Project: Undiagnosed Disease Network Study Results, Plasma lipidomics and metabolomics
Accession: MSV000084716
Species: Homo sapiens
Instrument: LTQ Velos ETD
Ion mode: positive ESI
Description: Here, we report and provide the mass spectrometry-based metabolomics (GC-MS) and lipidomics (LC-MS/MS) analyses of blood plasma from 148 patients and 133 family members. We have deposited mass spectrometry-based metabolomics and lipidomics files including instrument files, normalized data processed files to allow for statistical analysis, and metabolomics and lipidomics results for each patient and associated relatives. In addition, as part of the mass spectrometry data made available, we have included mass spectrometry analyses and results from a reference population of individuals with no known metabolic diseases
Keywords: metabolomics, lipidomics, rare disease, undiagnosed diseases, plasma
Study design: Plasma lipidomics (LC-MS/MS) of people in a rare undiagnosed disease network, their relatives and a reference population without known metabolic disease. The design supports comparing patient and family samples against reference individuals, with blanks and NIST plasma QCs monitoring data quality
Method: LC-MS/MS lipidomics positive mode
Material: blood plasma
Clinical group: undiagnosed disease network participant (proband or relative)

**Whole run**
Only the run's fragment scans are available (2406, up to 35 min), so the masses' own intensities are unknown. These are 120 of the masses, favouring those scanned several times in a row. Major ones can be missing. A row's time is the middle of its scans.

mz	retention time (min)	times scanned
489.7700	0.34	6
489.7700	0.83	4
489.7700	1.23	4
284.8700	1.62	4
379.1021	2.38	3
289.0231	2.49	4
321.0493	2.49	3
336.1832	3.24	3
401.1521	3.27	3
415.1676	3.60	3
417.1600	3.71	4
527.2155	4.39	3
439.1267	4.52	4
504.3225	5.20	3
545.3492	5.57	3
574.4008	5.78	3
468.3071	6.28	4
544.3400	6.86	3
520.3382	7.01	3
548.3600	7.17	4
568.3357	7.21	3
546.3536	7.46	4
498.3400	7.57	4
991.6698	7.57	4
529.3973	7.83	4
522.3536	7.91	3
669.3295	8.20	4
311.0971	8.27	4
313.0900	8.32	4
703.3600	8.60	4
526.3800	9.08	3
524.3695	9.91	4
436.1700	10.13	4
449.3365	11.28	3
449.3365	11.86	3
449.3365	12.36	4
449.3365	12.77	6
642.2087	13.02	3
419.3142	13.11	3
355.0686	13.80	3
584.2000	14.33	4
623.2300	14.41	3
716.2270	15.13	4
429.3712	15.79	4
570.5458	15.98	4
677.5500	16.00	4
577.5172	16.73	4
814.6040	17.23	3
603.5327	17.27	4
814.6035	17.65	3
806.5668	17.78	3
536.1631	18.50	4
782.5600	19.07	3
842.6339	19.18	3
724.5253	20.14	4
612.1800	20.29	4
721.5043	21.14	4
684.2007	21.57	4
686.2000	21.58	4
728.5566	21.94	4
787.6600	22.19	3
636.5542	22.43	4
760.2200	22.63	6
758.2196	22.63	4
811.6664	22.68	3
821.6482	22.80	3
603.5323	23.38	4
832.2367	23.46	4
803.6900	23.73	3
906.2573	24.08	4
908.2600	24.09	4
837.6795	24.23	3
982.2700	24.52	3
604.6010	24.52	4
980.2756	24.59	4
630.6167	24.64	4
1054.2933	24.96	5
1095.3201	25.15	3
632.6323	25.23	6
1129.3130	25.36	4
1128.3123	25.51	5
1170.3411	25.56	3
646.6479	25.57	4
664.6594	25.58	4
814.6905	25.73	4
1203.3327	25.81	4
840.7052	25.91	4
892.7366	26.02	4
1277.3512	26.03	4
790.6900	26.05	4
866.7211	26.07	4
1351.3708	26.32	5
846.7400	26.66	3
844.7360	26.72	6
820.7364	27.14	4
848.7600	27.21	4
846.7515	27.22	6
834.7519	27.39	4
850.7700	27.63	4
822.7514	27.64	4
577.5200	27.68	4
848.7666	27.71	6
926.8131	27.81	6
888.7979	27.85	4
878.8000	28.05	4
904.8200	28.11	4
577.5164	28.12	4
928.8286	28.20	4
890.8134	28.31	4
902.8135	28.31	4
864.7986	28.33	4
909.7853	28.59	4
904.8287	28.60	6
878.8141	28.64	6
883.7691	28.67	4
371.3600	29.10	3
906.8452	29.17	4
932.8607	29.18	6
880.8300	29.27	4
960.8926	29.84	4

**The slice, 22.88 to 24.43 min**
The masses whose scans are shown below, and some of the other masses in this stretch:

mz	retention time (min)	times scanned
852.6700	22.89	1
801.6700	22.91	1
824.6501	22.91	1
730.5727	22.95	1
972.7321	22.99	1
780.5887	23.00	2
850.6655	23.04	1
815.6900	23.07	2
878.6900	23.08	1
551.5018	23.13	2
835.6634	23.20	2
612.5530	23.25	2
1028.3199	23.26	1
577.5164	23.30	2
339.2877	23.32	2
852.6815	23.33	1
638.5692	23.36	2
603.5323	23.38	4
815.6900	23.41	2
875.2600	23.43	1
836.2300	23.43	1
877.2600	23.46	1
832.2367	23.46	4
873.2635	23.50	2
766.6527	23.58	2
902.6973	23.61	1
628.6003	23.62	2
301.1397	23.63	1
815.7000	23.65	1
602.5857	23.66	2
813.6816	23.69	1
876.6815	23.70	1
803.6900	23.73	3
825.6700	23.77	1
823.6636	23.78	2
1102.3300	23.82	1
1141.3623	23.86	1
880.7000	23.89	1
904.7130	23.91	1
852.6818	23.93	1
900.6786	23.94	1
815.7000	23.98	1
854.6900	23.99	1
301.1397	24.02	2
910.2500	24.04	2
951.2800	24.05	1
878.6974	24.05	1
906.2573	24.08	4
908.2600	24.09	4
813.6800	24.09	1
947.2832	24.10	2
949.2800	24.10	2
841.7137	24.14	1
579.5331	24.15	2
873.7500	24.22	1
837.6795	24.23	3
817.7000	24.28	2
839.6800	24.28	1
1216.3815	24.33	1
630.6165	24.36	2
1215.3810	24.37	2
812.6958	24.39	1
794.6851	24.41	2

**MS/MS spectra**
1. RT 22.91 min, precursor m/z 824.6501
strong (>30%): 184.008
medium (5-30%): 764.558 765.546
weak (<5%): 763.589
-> Ion formula probably C48H91NO7P+. A better scan would help confirm this.

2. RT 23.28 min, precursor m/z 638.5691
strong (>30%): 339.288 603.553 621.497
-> Ion C39H76NO5+, likely [M+NH4]+ of C39H72O5; structure open.

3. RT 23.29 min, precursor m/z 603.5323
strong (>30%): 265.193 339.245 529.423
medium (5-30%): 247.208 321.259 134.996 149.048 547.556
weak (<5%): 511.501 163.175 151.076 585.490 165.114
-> Ion formula probably C39H71O4+.

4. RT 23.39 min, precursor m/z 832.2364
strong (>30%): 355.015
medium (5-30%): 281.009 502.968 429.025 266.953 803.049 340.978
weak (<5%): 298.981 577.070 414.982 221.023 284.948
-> Likely siloxane background ion. A better scan would help confirm this. (p = 0.93)

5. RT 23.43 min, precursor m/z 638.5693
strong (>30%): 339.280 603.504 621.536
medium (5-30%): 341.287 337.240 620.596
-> Likely inorganic or metal-containing ion. (p = 0.80)

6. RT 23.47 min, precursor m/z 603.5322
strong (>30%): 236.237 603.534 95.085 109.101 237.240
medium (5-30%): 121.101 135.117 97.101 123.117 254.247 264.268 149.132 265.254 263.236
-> Composition C39H71O4+; not identified further. (p = 0.94). Class: Glycerolipids.
Peaks:
- 95.085 C7H11+
- 97.101 C7H13+
- 109.101 C8H13+
- 121.101 C9H13+
- 123.117 C9H15+
- 135.117 C10H15+
- 149.132 C11H17+
- 263.236 C18H31O+
- 603.534 precursor

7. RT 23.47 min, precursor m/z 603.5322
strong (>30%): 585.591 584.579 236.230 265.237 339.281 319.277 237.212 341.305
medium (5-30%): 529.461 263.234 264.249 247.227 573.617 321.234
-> Ion formula probably C39H71O4+. A better scan would help confirm this. Some main peaks are unassigned, so the spectrum may be mixed.

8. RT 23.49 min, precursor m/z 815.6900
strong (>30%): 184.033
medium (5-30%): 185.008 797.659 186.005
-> Ion formula probably C47H94N2O6P+. The selected precursor is its M+2 isotope peak.

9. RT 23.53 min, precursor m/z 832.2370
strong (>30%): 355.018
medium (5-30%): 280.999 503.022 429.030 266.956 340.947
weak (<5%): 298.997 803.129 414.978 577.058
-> Likely siloxane background ion. A better scan would help confirm this. (p = 0.93)

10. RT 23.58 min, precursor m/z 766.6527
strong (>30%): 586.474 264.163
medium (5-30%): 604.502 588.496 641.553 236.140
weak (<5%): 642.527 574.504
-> Composition C46H88NO7+; not identified further. A better scan would help confirm this. Some main peaks are unassigned, so the spectrum may be mixed.

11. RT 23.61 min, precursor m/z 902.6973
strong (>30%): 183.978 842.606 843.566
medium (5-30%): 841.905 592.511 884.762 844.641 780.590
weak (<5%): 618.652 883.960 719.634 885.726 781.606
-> Ion formula probably C54H97NO7P+. A better scan would help confirm this.

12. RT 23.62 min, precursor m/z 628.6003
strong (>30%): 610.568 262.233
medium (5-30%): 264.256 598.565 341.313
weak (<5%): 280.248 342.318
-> A weak lead: Cer 42:3;O2, C42H79NO3, [M+H-H2O]+. A better scan would help confirm this. (p = 0.53).
Peaks:
- 598.565 C41H74O2+•
- 610.568 C42H74O2+•

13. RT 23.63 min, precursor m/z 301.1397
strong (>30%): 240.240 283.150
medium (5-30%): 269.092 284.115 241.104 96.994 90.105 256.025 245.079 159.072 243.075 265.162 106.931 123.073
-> Composition C16H22NaO4+; not identified further. Another ion of the same compound would help confirm this.

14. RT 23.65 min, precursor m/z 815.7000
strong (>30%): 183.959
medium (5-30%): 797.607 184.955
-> Ion formula probably C47H96N2O6P+. Some main peaks are unassigned, so the spectrum may be mixed.

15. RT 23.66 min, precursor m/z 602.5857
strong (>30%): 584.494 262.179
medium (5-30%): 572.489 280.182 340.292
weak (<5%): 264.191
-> Composition C40H76NO2+; not identified further. A better scan would help confirm this. Some main peaks are unassigned, so the spectrum may be mixed.

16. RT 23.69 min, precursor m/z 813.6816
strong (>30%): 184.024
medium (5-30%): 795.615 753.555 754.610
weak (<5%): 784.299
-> Ion formula probably C47H94N2O6P+.

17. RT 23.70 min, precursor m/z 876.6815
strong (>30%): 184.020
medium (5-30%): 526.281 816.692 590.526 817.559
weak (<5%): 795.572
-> Ion formula probably C52H95NO7P+. A better scan would help confirm this. Some main peaks are unassigned, so the spectrum may be mixed.

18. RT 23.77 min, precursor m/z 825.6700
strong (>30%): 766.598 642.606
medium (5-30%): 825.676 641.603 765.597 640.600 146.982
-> A weak lead: SM 41:1;O2, C46H93N2O6P, [M+Na]+. The selected precursor is its M+2 isotope peak. (p = 0.51)

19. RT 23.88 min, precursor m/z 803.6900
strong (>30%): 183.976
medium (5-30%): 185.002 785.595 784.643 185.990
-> Ion formula probably C46H94N2O6P+. The selected precursor is its M+2 isotope peak.

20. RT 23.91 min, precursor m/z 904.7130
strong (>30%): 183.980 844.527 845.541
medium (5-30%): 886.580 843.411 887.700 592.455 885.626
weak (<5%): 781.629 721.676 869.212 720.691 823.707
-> Ion formula probably C54H99NO7P+. A better scan would help confirm this.

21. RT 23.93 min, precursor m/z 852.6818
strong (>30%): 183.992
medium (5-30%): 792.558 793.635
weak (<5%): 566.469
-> Ion formula probably C50H95NO7P+. A better scan would help confirm this. (p = 0.70).
Peaks:
- 183.992 C7H5O4P+•

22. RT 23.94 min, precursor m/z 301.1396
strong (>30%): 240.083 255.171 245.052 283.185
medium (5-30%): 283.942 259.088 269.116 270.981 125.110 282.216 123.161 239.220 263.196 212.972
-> Ion formula probably C16H22NaO4+. Another ion of the same compound would help confirm this.

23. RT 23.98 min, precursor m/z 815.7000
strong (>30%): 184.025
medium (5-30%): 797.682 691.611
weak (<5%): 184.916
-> Ion formula probably C47H96N2O6P+. A better scan would help confirm this.

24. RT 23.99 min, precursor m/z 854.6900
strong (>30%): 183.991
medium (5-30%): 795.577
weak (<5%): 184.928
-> Ion formula probably C50H95NO7P+. The selected precursor is its M+2 isotope peak. (p = 0.57)

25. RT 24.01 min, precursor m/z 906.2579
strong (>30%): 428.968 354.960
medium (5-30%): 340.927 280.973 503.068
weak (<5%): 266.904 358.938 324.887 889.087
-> Likely siloxane background ion. A better scan would help confirm this. (p = 0.93)

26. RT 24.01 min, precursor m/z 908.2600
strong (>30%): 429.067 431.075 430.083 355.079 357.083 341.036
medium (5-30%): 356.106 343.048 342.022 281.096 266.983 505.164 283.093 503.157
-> Likely siloxane background ion. A better scan would help confirm this. (p = 0.93)

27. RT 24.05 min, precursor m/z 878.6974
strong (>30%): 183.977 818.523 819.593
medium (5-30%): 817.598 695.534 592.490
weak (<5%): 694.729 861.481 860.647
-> Ion formula probably C52H97NO7P+. A better scan would help confirm this. Some main peaks are unassigned, so the spectrum may be mixed.

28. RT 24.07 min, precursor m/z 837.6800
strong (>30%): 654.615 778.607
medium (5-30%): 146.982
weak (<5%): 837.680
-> Probably SM 42:1;O2, C47H95N2O6P, as [M+Na]+. (p = 0.83).
Peaks:
- 146.982 C2H5NaO4P+
- 778.607 C44H86NNaO6P+ (loss of C3H9N)
- 837.680 precursor

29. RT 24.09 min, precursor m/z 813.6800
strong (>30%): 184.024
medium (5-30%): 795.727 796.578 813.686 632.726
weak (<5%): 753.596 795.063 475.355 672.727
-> Ion formula probably C47H94N2O6P+. A better scan would help confirm this.

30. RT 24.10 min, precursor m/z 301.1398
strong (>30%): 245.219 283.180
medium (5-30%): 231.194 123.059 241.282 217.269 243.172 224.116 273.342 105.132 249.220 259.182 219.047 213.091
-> Composition C16H22NaO4+; not identified further. Another ion of the same compound would help confirm this.

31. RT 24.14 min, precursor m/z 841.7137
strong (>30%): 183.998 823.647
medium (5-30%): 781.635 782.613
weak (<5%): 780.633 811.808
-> Ion formula probably C49H98N2O6P+. A better scan would help confirm this. Some main peaks are unassigned, so the spectrum may be mixed.

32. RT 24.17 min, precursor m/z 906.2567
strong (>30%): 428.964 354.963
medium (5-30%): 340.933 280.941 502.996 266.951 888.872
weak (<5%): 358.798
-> Likely siloxane background ion. A better scan would help confirm this. (p = 0.93)

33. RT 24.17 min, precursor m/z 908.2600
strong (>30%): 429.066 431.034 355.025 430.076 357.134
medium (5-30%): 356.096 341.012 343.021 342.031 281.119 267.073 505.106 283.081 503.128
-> Likely siloxane background ion. A better scan would help confirm this. (p = 0.93)

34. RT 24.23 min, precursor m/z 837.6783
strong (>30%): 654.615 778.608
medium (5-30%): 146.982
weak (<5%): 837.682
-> Probably SM 42:1;O2, C47H95N2O6P, as [M+Na]+. (p = 0.83).
Peaks:
- 146.982 C2H5NaO4P+
- 778.608 C44H86NNaO6P+ (loss of C3H9N)
- 837.682 precursor

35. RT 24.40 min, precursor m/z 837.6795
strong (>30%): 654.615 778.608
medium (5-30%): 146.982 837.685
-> Probably SM 42:1;O2, C47H95N2O6P, as [M+Na]+. (p = 0.83).
Peaks:
- 146.982 C2H5NaO4P+
- 778.608 C44H86NNaO6P+ (loss of C3H9N)
- 837.685 precursor

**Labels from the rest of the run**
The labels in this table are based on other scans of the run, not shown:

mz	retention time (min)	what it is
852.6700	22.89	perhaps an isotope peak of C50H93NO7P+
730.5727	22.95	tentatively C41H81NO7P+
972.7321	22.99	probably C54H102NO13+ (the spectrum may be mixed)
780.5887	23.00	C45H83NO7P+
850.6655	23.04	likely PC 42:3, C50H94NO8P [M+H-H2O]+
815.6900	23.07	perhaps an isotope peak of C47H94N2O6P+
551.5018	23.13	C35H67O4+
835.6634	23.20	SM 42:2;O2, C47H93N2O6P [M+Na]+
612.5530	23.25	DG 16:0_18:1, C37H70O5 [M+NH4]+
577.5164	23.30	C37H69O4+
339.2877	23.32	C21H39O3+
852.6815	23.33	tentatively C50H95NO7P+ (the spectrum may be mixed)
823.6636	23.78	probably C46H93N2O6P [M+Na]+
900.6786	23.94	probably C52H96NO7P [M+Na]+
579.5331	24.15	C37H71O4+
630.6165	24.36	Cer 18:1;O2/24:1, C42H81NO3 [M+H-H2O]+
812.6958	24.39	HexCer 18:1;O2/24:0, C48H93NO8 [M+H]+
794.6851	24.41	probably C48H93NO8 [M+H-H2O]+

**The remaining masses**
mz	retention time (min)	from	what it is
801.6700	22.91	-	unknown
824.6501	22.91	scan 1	tentatively C48H91NO7P+
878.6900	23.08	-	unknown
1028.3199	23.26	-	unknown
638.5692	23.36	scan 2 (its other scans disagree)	probably C39H72O5 [M+NH4]+
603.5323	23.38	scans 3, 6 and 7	tentatively C39H71O4+
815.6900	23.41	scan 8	perhaps an isotope peak of C47H94N2O6P+
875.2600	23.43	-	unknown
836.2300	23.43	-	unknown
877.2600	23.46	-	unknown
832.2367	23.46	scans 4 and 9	probably a siloxane background ion
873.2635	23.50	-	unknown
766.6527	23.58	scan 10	probably C46H88NO7+ (the spectrum may be mixed)
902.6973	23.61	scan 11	tentatively C54H97NO7P+
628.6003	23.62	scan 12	tentatively Cer 42:3;O2, C42H79NO3 [M+H-H2O]+
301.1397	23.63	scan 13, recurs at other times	probably C16H22NaO4+ (perhaps background, or a peak's tail)
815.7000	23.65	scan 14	tentatively C47H96N2O6P+ (the spectrum may be mixed)
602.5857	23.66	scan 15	probably C40H76NO2+ (the spectrum may be mixed)
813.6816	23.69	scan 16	tentatively C47H94N2O6P+
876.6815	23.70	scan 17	tentatively C52H95NO7P+ (the spectrum may be mixed)
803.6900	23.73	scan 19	perhaps an isotope peak of C46H94N2O6P+
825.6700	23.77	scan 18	perhaps an isotope peak of C46H93N2NaO6P+
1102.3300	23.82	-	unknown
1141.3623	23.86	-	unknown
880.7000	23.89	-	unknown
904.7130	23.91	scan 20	tentatively C54H99NO7P+
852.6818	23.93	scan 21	tentatively C50H95NO7P+
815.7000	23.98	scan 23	tentatively C47H96N2O6P+
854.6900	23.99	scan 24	perhaps an isotope peak of C50H95NO7P+
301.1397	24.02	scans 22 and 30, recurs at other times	tentatively C16H22NaO4+ (perhaps background, or a peak's tail)
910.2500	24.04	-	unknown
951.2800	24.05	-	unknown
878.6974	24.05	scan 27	tentatively C52H97NO7P+ (the spectrum may be mixed)
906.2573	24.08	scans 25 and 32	probably a siloxane background ion
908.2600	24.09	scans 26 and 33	probably a siloxane background ion
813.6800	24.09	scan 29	tentatively C47H94N2O6P+
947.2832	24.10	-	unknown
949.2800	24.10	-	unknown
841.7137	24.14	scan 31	tentatively C49H98N2O6P+ (the spectrum may be mixed)
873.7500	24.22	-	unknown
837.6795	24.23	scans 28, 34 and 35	likely SM 42:1;O2, C47H95N2O6P [M+Na]+
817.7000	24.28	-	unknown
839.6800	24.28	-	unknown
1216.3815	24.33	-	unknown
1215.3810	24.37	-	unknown